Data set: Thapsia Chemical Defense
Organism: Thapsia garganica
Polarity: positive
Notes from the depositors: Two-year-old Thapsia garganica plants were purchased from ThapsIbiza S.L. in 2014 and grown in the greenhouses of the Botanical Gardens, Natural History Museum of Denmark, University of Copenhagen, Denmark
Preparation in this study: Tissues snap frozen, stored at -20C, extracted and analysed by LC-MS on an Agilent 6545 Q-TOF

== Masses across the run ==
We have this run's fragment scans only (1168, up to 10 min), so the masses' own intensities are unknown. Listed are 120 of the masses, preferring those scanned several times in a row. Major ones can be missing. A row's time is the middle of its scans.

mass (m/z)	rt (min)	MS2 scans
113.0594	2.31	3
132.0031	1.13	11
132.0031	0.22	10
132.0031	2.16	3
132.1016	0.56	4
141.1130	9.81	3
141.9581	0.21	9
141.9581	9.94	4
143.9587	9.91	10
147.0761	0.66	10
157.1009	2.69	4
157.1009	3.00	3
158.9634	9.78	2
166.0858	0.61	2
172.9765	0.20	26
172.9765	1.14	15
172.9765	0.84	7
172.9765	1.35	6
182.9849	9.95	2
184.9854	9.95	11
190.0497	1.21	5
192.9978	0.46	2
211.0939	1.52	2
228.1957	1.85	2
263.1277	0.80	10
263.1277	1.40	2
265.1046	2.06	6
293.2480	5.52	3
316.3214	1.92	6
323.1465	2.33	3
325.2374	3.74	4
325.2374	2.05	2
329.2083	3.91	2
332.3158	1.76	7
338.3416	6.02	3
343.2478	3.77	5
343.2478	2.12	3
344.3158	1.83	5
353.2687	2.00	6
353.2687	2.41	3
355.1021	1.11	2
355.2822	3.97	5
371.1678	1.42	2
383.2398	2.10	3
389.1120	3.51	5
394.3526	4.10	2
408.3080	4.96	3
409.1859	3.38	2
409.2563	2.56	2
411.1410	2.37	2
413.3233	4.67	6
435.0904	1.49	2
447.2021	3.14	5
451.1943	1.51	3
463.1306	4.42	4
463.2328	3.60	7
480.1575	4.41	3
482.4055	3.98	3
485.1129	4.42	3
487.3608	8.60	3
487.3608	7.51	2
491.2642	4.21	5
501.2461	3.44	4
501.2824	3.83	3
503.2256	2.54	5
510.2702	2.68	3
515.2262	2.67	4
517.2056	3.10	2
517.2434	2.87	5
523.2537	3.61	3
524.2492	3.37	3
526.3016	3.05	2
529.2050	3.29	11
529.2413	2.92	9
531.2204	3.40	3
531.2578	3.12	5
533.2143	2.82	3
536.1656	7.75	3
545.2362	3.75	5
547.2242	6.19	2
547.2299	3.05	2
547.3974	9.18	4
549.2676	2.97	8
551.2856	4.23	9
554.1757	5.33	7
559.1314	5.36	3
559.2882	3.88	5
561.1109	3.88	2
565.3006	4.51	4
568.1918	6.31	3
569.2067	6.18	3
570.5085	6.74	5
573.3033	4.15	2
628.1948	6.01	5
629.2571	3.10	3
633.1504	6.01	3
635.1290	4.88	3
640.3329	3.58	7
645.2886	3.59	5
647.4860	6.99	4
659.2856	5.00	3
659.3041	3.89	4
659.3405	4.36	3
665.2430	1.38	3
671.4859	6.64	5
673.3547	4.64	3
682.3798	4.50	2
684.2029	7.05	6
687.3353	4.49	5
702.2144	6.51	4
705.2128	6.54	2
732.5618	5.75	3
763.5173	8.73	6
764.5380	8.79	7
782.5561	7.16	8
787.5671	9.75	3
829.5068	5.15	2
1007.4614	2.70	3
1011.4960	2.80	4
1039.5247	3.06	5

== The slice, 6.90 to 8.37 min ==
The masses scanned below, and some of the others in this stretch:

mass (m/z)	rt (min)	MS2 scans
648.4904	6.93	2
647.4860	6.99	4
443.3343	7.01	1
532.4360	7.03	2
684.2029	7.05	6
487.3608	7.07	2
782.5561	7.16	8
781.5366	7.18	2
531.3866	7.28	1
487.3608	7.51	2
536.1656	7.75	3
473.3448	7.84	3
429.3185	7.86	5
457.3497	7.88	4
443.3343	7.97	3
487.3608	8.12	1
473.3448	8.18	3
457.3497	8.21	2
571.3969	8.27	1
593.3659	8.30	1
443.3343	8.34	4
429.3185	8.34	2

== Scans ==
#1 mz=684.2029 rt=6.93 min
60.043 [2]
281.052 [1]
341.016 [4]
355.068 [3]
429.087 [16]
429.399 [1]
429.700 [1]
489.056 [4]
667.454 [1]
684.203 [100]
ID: Likely siloxane background ion. A better scan would help confirm this.

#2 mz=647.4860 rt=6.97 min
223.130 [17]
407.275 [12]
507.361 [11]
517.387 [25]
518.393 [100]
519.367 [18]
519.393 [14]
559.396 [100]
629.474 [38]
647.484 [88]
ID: Ion formula probably C37H68NaO7+. Another ion of the same compound would help confirm this.
Fragment ions: 223.130 C11H20NaO3+; 507.361 C28H52NaO6+; 517.387 C30H54NaO5+; 519.367 C29H52NaO6+; 559.396 C32H56NaO6+ (loss of C5H12O); 629.474 C37H66NaO6+ (loss of H2O); 647.484 C37H68NaO7+ precursor

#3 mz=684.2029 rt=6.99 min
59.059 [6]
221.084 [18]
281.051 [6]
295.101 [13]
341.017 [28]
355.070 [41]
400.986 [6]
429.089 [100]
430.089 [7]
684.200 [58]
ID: Likely siloxane background ion.

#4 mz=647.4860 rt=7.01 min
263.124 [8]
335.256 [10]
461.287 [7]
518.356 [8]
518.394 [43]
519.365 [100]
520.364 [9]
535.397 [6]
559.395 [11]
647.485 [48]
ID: No confident match or formula.

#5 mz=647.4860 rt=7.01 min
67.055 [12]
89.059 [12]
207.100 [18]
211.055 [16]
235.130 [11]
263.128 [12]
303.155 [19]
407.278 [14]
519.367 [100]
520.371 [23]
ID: Fragments with one fitting formula: 89.059 C4H9O2+, 67.055 C5H7+.

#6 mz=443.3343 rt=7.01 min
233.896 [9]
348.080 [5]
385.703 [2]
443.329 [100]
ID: Ion formula probably C23H48NaO6+. A better scan would help confirm this.

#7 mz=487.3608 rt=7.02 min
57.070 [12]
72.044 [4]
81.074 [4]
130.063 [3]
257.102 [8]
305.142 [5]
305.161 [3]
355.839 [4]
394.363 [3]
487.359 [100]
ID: Ion formula probably C25H52NaO7+. A better scan would help confirm this.

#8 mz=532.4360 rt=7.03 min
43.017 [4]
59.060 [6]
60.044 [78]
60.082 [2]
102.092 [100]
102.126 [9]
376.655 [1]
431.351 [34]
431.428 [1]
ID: Tentative formulas, best first: C33H58NO4+, score 0.86. Under C33H58NO4+: fragments: 431.351 C28H47O3+, 102.092 C5H12NO+, 60.044 C2H6NO+.

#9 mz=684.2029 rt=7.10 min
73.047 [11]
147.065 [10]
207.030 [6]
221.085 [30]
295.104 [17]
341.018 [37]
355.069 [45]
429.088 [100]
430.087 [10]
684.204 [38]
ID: Likely siloxane background ion.

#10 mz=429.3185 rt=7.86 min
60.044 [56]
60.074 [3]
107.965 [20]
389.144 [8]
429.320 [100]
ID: Ion formula probably C22H46NaO6+. A better scan would help confirm this.

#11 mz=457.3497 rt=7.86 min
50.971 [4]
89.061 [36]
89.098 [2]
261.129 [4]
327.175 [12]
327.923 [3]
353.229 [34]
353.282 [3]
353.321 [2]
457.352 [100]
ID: Ion formula probably C24H50NaO6+. A better scan would help confirm this.

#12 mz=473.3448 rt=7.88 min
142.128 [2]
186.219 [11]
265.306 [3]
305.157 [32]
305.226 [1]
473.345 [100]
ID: Likely formula C24H50O7 ([M+Na]+, ion C24H50NaO7+). A better scan would help confirm this.
Chance of each structure for C24H50O7 [M+Na]+: Hexaethylene glycol monododecyl ether, CCCCCCCCCCCCOCCOCCOCCOCCOCCOCCO: 0.39; other: 0.61
Fragment ions: 305.157 C12H26NaO7+; 473.345 C24H50NaO7+ precursor

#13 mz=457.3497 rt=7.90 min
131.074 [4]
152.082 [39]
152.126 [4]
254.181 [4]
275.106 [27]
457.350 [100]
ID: Ion formula probably C24H50NaO6+. A better scan would help confirm this.
Chance of each structure for C24H50O6 [M+Na]+: CCCCCCCCCCCCCCOCCOCCOCCOCCOCCO: 0.16; other: 0.84
Fragment ions: 152.082 C9H12O2+•; 457.350 C24H50NaO6+ precursor

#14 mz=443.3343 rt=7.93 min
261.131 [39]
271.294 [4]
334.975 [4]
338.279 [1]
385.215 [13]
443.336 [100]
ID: Ion formula probably C23H48NaO6+. A better scan would help confirm this.
Chance of each structure for C23H48O6 [M+Na]+: 2-[2-[2-[2-(2-tridecoxyethoxy)ethoxy]ethoxy]ethoxy]ethanol, CCCCCCCCCCCCCOCCOCCOCCOCCOCCO: 0.14; CCCCCCCCC(CCCC)OCCOCCOCCOCCOCCO: 0.07; CCCCCCCC(CCCCC)OCCOCCOCCOCCOCCO: 0.05; CC(C)CCCCCCCCCCOCCOCCOCCOCCOCCO: 0.04; CCCCCCCCCC(CCC)OCCOCCOCCOCCOCCO: 0.03; other: 0.67
Fragment ions: 261.131 C10H22NaO6+; 443.336 C23H48NaO6+ precursor

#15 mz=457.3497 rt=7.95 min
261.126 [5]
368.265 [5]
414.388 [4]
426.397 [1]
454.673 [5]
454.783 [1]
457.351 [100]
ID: Ion formula probably C24H50NaO6+. A better scan would help confirm this.

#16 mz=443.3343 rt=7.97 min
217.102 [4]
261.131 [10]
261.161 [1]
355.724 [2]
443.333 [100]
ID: Ion formula probably C23H48NaO6+. A better scan would help confirm this.
Chance of each structure for C23H48O6 [M+Na]+: 2-[2-[2-[2-(2-tridecoxyethoxy)ethoxy]ethoxy]ethoxy]ethanol, CCCCCCCCCCCCCOCCOCCOCCOCCOCCO: 0.19; CC(C)CCCCCCCCCCOCCOCCOCCOCCOCCO: 0.04; other: 0.77
Fragment ions: 261.131 C10H22NaO6+; 443.333 C23H48NaO6+ precursor

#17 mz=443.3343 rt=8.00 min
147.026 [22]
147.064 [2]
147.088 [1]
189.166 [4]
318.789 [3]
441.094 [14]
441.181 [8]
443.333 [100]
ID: Ion formula probably C23H48NaO6+. A better scan would help confirm this.

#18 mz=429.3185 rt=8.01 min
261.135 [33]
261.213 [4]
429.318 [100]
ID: Ion formula probably C22H46NaO6+. A better scan would help confirm this.

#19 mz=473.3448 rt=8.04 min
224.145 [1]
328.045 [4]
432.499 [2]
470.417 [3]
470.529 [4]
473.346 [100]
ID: Ion formula probably C24H50NaO7+. A better scan would help confirm this.

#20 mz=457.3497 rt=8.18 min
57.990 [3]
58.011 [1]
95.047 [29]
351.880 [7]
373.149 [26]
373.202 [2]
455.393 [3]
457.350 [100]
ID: Ion formula probably C24H50NaO6+. A better scan would help confirm this.

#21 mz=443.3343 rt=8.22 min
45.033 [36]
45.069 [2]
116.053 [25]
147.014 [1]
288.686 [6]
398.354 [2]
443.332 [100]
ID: Ion formula probably C23H48NaO6+. A better scan would help confirm this.
Chance of each structure for C23H48O6 [M+Na]+: 2-[2-[2-[2-(2-tridecoxyethoxy)ethoxy]ethoxy]ethoxy]ethanol, CCCCCCCCCCCCCOCCOCCOCCOCCOCCO: 0.16; CC(C)CCCCCCCCCCOCCOCCOCCOCCOCCO: 0.03; other: 0.81
Fragment ions: 45.033 C2H5O+; 45.069 C3H9+; 443.332 C23H48NaO6+ precursor

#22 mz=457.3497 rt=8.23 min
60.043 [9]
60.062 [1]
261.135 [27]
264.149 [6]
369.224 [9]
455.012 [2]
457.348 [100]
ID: Ion formula probably C24H50NaO6+. A better scan would help confirm this.

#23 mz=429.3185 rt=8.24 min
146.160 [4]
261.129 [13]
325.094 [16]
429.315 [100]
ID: Ion formula probably C22H46NaO6+. A better scan would help confirm this.

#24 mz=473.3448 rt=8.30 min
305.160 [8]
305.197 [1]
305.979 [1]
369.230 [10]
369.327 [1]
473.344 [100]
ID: Ion formula probably C24H50NaO7+. A better scan would help confirm this.

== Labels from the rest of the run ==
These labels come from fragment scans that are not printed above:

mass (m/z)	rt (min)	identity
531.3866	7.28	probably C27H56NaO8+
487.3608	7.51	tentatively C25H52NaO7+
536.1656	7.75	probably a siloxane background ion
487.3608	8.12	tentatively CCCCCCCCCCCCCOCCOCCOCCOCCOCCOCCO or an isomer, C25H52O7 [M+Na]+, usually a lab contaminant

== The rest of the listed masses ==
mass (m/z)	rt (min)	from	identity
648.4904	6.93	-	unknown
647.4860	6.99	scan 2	tentatively C37H68NaO7+
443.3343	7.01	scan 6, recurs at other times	tentatively C23H48NaO6+ (perhaps background, or a peak's tail)
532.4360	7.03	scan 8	unknown
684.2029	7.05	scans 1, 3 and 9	probably a siloxane background ion
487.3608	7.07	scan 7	tentatively C25H52NaO7+
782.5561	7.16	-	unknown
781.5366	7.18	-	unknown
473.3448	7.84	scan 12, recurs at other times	probably C24H50O7 [M+Na]+ (perhaps background, or a peak's tail)
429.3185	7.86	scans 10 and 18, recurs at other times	tentatively C22H46NaO6+ (perhaps background, or a peak's tail)
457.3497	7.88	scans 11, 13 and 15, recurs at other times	tentatively C24H50NaO6+ (perhaps background, or a peak's tail)
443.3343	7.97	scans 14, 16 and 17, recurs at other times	tentatively C23H48NaO6+ (perhaps background, or a peak's tail)
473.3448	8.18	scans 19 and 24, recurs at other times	tentatively C24H50NaO7+ (perhaps background, or a peak's tail)
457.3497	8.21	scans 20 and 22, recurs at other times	tentatively C24H50NaO6+ (perhaps background, or a peak's tail)
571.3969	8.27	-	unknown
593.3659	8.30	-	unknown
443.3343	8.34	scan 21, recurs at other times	tentatively C23H48NaO6+ (perhaps background, or a peak's tail)
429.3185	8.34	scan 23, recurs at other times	tentatively C22H46NaO6+ (perhaps background, or a peak's tail)